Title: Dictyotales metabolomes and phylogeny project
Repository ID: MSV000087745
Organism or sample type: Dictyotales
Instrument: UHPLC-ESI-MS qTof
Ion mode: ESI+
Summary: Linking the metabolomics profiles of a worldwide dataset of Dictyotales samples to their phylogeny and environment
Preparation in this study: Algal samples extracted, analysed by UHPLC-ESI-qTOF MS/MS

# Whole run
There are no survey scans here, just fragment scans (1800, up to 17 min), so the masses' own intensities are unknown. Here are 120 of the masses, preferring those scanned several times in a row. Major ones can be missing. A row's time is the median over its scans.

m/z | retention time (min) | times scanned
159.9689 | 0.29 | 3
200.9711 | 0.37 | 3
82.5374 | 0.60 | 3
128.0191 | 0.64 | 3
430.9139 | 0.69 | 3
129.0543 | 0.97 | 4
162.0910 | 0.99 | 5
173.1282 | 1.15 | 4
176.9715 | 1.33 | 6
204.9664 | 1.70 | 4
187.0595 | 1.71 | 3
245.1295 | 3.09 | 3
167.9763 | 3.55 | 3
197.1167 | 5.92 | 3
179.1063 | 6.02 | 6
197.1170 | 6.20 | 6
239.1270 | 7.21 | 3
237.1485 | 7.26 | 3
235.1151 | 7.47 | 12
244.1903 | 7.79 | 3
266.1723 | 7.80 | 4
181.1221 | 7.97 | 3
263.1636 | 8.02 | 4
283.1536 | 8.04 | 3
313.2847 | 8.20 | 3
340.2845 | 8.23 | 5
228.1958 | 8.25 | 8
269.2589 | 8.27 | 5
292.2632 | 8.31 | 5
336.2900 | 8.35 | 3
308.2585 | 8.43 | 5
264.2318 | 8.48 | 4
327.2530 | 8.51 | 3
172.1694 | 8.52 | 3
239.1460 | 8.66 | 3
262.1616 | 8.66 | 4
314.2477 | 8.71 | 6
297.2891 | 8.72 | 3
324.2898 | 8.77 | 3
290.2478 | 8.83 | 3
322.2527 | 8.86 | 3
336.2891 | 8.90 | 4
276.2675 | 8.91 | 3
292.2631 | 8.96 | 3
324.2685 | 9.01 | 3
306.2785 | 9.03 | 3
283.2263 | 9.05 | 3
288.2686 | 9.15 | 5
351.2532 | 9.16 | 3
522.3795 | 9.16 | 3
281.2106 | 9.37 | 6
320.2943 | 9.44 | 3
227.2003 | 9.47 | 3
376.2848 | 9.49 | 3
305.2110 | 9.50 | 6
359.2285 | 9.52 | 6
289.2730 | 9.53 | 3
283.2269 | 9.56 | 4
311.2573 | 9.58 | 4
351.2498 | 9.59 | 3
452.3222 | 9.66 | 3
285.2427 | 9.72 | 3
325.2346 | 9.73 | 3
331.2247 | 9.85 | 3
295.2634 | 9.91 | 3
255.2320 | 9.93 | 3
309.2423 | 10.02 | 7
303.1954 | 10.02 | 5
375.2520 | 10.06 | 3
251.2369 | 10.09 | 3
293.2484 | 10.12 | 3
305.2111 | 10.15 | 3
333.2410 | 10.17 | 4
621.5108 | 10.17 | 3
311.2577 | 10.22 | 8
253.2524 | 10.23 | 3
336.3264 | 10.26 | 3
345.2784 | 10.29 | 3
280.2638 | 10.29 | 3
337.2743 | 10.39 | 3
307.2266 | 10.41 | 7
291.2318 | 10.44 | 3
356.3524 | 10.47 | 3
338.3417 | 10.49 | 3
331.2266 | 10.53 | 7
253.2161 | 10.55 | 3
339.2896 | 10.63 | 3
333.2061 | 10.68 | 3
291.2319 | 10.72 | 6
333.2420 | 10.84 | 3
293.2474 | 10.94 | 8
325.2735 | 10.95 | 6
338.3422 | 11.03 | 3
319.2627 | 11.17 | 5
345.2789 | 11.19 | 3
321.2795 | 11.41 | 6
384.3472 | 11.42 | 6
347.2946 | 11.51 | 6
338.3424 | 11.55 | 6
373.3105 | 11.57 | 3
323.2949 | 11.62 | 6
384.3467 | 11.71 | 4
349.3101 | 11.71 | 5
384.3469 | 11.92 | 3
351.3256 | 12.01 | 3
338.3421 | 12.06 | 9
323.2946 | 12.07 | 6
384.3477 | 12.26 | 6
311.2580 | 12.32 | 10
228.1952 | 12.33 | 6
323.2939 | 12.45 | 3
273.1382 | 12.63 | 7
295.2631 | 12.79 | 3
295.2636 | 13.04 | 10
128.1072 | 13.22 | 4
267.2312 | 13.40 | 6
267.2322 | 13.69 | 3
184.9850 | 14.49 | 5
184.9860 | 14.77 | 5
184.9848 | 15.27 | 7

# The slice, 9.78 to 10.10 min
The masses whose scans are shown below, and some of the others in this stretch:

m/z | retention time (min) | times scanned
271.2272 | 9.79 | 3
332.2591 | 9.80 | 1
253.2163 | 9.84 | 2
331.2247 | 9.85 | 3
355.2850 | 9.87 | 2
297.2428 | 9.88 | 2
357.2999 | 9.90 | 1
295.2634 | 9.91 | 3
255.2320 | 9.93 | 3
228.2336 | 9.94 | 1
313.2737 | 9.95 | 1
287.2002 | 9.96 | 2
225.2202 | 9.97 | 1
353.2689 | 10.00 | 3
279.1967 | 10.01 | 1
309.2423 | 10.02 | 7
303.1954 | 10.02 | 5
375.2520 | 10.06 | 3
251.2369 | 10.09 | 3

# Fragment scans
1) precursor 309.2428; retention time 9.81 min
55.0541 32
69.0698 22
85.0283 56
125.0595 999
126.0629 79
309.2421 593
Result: Likely formula C19H32O3 ([M+H]+, ion C19H33O3+). (p = 0.80).
Candidates for C19H32O3 [M+H]+, with the chance of each:
- CCCCCCCCCCCC(O)Cc1cc(=O)cc(C)o1 (in silico) (9%)
- 1-[5-(1-hydroxytridecyl)furan-2-yl]ethanone, CCCCCCCCCCCCC(O)c1ccc(C(C)=O)o1 (4%)
- something else (87%)
Peaks:
- 85.0283 = C4H5O2+
- 125.0595 = C7H9O2+
- 309.2421 = C19H33O3+ precursor

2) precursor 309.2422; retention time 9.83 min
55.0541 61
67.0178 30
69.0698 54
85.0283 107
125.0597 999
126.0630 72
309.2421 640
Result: Tentative composition C19H33O3+. (p = 0.80).
Peaks:
- 55.0541 = C4H7+
- 69.0698 = C5H9+
- 85.0283 = C4H5O2+
- 125.0597 = C7H9O2+
- 309.2421 = C19H33O3+ precursor

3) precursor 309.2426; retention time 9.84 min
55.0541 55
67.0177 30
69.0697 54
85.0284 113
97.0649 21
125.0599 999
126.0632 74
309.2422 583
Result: Tentative composition C19H33O3+. (p = 0.80).
Peaks:
- 55.0541 = C4H7+
- 69.0697 = C5H9+
- 85.0284 = C4H5O2+
- 125.0599 = C7H9O2+
- 309.2422 = C19H33O3+ precursor

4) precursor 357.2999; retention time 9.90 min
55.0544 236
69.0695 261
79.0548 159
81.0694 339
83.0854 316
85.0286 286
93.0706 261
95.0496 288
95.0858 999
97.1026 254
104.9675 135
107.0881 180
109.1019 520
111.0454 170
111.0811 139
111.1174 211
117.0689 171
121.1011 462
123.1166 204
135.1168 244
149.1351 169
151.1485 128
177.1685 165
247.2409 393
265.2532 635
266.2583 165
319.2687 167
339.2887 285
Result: Level 3: C21H40O4 | [M+H]+ | MG 18:1 or isomer. Compound class: monoacylglycerol.
Peaks:
- 55.0544 = C4H7+
- 69.0695 = C5H9+
- 79.0548 = C6H7+
- 81.0694 = C6H9+
- 83.0854 = C6H11+
- 93.0706 = C7H9+
- 95.0858 = C7H11+
- 109.1019 = C8H13+
- 111.0811 = C7H11O+
- 111.1174 = C8H15+
- 121.1011 = C9H13+
- 123.1166 = C9H15+
- 135.1168 = C10H15+
- 151.1485 = C11H19+
- 247.2409 = C18H31+
- 265.2532 = C18H33O+ loss of C3H8O3
- 339.2887 = C21H39O3+ loss of H2O

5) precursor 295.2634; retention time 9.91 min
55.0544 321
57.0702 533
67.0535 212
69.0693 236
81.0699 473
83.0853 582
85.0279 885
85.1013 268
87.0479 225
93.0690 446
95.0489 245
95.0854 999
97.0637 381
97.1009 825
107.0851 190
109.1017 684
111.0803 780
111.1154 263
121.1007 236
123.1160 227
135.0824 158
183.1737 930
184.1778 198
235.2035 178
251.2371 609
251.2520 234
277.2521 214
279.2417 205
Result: Composition C19H35O2+; not identified further. (p = 0.99).
Peaks:
- 55.0544 = C4H7+
- 57.0702 = C4H9+
- 67.0535 = C5H7+
- 69.0693 = C5H9+
- 81.0699 = C6H9+
- 83.0853 = C6H11+
- 85.0279 = C4H5O2+
- 85.1013 = C6H13+
- 93.0690 = C7H9+
- 95.0489 = C6H7O+
- 95.0854 = C7H11+
- 97.1009 = C7H13+
- 107.0851 = C8H11+
- 109.1017 = C8H13+
- 111.0803 = C7H11O+
- 121.1007 = C9H13+
- 123.1160 = C9H15+
- 183.1737 = C12H23O+
- 251.2371 = C17H31O+ loss of C2H4O
- 277.2521 = C19H33O+ loss of H2O

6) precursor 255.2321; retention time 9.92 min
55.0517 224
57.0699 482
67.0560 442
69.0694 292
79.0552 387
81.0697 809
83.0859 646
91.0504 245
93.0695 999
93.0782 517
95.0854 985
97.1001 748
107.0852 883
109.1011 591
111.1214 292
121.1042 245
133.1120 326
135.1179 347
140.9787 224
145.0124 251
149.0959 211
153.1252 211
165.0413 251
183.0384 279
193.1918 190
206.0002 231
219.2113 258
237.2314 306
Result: Tentatively the lipid FA 16:1 (C16H30O2, [M+H]+).

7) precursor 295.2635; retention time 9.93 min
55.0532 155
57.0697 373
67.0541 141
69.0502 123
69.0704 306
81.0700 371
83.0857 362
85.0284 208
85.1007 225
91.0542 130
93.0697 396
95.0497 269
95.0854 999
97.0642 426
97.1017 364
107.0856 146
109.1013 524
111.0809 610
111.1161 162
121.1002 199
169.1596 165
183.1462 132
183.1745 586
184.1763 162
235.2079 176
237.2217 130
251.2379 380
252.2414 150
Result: Composition C19H35O2+; not identified further. (p = 0.99).
Peaks:
- 57.0697 = C4H9+
- 67.0541 = C5H7+
- 69.0704 = C5H9+
- 81.0700 = C6H9+
- 83.0857 = C6H11+
- 85.0284 = C4H5O2+
- 85.1007 = C6H13+
- 91.0542 = C7H7+
- 93.0697 = C7H9+
- 95.0497 = C6H7O+
- 95.0854 = C7H11+
- 97.0642 = C6H9O+
- 97.1017 = C7H13+
- 107.0856 = C8H11+
- 109.1013 = C8H13+
- 111.0809 = C7H11O+
- 111.1161 = C8H15+
- 169.1596 = C11H21O+
- 183.1745 = C12H23O+
- 237.2217 = C16H29O+ loss of C3H6O
- 251.2379 = C17H31O+ loss of C2H4O

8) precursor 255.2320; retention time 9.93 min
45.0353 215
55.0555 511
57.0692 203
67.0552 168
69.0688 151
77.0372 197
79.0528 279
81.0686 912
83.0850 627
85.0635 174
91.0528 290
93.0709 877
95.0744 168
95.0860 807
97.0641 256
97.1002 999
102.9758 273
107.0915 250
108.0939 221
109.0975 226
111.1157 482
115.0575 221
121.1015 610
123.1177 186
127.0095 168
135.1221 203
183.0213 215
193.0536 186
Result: Likely formula C16H30O2 ([M+H]+, ion C16H31O2+).

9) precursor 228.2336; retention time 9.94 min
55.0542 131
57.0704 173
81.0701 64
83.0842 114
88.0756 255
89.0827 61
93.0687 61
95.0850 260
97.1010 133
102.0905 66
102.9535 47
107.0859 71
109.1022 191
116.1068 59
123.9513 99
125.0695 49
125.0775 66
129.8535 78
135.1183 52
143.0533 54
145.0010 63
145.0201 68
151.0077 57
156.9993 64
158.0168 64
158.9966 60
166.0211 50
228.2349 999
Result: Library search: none. Formula: undetermined. Fragments with one fitting formula: 97.1010 C7H13+, 88.0756 C4H10NO+, 57.0704 C4H9+, 55.0542 C4H7+.

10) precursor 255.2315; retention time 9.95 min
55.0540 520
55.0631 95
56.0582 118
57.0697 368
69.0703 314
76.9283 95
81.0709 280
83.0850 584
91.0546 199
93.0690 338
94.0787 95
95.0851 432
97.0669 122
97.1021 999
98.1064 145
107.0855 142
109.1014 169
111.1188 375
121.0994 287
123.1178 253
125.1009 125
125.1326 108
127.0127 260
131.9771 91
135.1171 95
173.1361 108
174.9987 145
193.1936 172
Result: Composition C16H31O2+; not identified further. (p = 0.99).
Peaks:
- 55.0540 = C4H7+
- 57.0697 = C4H9+
- 69.0703 = C5H9+
- 83.0850 = C6H11+
- 91.0546 = C7H7+
- 93.0690 = C7H9+
- 95.0851 = C7H11+
- 97.1021 = C7H13+
- 107.0855 = C8H11+
- 109.1014 = C8H13+
- 123.1178 = C9H15+
- 125.1326 = C9H17+
- 135.1171 = C10H15+

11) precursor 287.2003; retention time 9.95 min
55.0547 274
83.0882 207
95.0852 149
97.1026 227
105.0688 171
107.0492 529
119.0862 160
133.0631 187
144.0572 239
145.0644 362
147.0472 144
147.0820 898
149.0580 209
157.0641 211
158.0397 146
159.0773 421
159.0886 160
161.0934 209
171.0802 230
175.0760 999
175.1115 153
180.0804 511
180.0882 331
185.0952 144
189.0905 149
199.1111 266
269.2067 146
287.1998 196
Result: Composition C19H27O2+; not identified further.

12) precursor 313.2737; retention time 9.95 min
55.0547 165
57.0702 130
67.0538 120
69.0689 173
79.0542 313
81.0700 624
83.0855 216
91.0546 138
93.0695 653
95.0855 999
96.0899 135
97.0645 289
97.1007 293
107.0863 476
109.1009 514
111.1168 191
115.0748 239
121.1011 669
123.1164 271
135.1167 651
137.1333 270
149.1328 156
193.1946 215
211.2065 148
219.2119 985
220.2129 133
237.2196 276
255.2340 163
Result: Composition C19H37O3+; not identified further. (p = 1.00).
Peaks:
- 55.0547 = C4H7+
- 57.0702 = C4H9+
- 67.0538 = C5H7+
- 69.0689 = C5H9+
- 79.0542 = C6H7+
- 81.0700 = C6H9+
- 83.0855 = C6H11+
- 91.0546 = C7H7+
- 93.0695 = C7H9+
- 95.0855 = C7H11+
- 97.0645 = C6H9O+
- 97.1007 = C7H13+
- 107.0863 = C8H11+
- 109.1009 = C8H13+
- 111.1168 = C8H15+
- 115.0748 = C6H11O2+
- 121.1011 = C9H13+
- 123.1164 = C9H15+
- 135.1167 = C10H15+
- 137.1333 = C10H17+
- 149.1328 = C11H17+
- 193.1946 = C14H25+
- 211.2065 = C14H27O+
- 219.2119 = C16H27+

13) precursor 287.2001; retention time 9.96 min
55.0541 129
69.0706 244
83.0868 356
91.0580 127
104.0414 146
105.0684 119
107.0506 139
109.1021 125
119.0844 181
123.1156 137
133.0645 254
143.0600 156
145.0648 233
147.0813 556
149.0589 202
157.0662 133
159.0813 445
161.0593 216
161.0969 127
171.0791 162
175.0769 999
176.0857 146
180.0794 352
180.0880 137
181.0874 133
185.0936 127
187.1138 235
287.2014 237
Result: Tentative composition C19H27O2+.

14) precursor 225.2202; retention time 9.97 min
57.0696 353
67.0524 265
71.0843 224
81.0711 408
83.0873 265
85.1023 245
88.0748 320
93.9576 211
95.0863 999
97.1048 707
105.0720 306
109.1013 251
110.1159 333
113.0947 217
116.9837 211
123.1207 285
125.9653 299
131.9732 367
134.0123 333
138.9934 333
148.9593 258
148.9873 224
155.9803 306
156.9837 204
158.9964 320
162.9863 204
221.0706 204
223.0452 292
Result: Tentative composition C15H29O+. Much of the strong signal is not assigned to this ion.

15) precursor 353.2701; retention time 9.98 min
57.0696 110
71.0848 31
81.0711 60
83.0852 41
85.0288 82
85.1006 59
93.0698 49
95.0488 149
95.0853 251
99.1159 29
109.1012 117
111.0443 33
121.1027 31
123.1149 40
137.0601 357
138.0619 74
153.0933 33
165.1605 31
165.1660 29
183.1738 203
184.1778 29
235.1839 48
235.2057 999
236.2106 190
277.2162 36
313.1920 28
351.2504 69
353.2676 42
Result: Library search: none. Formula: undetermined. Fragments with one fitting formula: 109.1012 C8H13+, 95.0853 C7H11+, 85.1006 C6H13+, 85.0288 C4H5O2+, 57.0696 C4H9+.

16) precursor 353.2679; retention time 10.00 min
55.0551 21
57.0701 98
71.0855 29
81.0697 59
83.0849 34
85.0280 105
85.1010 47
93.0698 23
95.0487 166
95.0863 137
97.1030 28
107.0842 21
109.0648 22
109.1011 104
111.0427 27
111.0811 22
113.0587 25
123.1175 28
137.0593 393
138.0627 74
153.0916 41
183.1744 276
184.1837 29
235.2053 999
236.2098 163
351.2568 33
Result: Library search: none. Ranked ion formulas (unconfirmed): C21H37O4+ 0.84. If right, neutral C21H36O4, [M+H]+. Under C21H37O4+: fragment formulas: 235.2053 C16H27O+, 183.1744 C12H23O+, 153.0916 C9H13O2+, 137.0593 C8H9O2+, 109.1011 C8H13+, 95.0863 C7H11+, 95.0487 C6H7O+, 85.1010 C6H13+, 85.0280 C4H5O2+, 81.0697 C6H9+, 57.0701 C4H9+.

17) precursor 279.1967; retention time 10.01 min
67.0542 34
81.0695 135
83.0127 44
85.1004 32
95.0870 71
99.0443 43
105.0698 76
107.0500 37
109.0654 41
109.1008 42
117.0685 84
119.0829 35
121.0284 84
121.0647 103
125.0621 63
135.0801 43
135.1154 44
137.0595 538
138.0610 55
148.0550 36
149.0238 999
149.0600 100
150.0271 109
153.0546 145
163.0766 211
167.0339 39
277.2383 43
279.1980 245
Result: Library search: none. Formula: undetermined. Fragments with one fitting formula: 105.0698 C8H9+, 81.0695 C6H9+.

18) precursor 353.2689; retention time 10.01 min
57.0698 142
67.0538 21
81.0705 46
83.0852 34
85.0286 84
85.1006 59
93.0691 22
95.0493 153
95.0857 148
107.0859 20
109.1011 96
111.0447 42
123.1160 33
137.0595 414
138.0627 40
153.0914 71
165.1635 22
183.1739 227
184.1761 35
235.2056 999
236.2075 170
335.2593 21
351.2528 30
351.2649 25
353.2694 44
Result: Level 4: C21H36O4 | [M+H]+.
Peaks:
- 57.0698 = C4H9+
- 81.0705 = C6H9+
- 85.0286 = C4H5O2+
- 85.1006 = C6H13+
- 95.0493 = C6H7O+
- 95.0857 = C7H11+
- 109.1011 = C8H13+
- 111.0447 = C6H7O2+
- 137.0595 = C8H9O2+
- 153.0914 = C9H13O2+
- 183.1739 = C12H23O+
- 235.2056 = C16H27O+

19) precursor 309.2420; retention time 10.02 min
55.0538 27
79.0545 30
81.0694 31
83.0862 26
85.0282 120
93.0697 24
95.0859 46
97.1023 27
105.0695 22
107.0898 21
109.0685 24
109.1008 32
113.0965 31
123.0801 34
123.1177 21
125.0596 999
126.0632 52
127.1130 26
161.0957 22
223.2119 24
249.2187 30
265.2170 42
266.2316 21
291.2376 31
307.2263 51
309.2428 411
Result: Likely formula C19H32O3 ([M+H]+, ion C19H33O3+). (p = 0.76).
Candidates for C19H32O3 [M+H]+, with the chance of each:
- CCCCCCCCCCCC(O)Cc1cc(=O)cc(C)o1 (in silico) (9%)
- 1-[5-(1-hydroxytridecyl)furan-2-yl]ethanone, CCCCCCCCCCCCC(O)c1ccc(C(C)=O)o1 (4%)
- something else (87%)
Peaks:
- 85.0282 = C4H5O2+
- 95.0859 = C7H11+
- 125.0596 = C7H9O2+
- 265.2170 = C17H29O2+ loss of C2H4O
- 309.2428 = C19H33O3+ precursor

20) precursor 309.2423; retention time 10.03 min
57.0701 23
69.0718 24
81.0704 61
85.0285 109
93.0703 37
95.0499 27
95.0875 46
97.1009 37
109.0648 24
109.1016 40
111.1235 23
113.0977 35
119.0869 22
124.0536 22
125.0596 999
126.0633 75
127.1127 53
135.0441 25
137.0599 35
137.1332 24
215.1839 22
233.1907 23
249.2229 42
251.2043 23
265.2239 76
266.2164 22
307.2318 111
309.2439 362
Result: Likely formula C19H32O3 ([M+H]+, ion C19H33O3+). (p = 0.76).
Candidates for C19H32O3 [M+H]+, with the chance of each:
- CCCCCCCCCCCC(O)Cc1cc(=O)cc(C)o1 (in silico) (9%)
- 1-[5-(1-hydroxytridecyl)furan-2-yl]ethanone, CCCCCCCCCCCCC(O)c1ccc(C(C)=O)o1 (4%)
- something else (87%)
Peaks:
- 81.0704 = C6H9+
- 85.0285 = C4H5O2+
- 109.1016 = C8H13+
- 125.0596 = C7H9O2+
- 127.1127 = C8H15O+
- 309.2439 = C19H33O3+ precursor

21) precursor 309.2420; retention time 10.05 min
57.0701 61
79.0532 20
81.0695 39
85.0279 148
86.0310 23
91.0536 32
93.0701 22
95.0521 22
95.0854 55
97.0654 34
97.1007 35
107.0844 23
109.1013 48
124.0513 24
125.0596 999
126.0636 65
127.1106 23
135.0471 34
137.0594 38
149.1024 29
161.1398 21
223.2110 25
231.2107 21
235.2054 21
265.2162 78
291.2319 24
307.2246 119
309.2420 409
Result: Tentative composition C19H33O3+. (p = 0.80).
Peaks:
- 57.0701 = C4H9+
- 85.0279 = C4H5O2+
- 95.0854 = C7H11+
- 109.1013 = C8H13+
- 125.0596 = C7H9O2+
- 265.2162 = C17H29O2+ loss of C2H4O
- 309.2420 = C19H33O3+ precursor

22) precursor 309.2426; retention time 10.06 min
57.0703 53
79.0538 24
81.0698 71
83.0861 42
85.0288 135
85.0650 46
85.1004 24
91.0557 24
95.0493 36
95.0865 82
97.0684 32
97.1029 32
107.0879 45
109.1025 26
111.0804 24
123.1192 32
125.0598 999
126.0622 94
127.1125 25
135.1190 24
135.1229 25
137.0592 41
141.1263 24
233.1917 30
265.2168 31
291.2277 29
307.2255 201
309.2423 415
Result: Likely formula C19H32O3 ([M+H]+, ion C19H33O3+). (p = 0.76).
Candidates for C19H32O3 [M+H]+, with the chance of each:
- CCCCCCCCCCCC(O)Cc1cc(=O)cc(C)o1 (in silico) (9%)
- 1-[5-(1-hydroxytridecyl)furan-2-yl]ethanone, CCCCCCCCCCCCC(O)c1ccc(C(C)=O)o1 (4%)
- something else (87%)
Peaks:
- 57.0703 = C4H9+
- 81.0698 = C6H9+
- 83.0861 = C6H11+
- 85.0288 = C4H5O2+
- 85.0650 = C5H9O+
- 95.0865 = C7H11+
- 125.0598 = C7H9O2+
- 137.0592 = C8H9O2+
- 309.2423 = C19H33O3+ precursor

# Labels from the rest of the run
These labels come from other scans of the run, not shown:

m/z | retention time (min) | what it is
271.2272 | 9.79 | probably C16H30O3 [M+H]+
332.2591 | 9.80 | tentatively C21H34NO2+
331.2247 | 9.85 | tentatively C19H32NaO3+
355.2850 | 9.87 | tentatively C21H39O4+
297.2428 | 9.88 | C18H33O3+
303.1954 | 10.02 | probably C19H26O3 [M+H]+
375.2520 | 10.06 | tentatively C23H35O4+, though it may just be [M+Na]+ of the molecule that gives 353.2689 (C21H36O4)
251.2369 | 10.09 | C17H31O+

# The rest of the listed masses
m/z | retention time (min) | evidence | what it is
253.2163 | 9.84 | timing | probably [M+H-H2O]+ of the molecule that gives 271.2272 (C16H30O3)
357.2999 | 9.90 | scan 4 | tentatively MG 18:1 or an isomer, C21H40O4 [M+H]+
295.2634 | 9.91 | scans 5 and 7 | C19H35O2+
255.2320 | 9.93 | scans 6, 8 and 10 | tentatively FA 16:1, C16H30O2 [M+H]+
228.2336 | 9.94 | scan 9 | not assigned
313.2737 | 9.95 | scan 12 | C19H37O3+
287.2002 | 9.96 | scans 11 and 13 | probably C19H27O2+
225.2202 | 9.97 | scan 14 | tentatively C15H29O+ (the spectrum may be mixed)
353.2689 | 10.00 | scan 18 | probably C21H36O4 [M+H]+
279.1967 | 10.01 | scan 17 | not assigned
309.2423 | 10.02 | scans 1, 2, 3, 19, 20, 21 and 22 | probably C19H32O3 [M+H]+

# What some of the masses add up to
- At 9.79 min, 2 masses probably come from one molecule, C16H30O3: 271.2272 [M+H]+ and 253.2163 [M+H-H2O]+.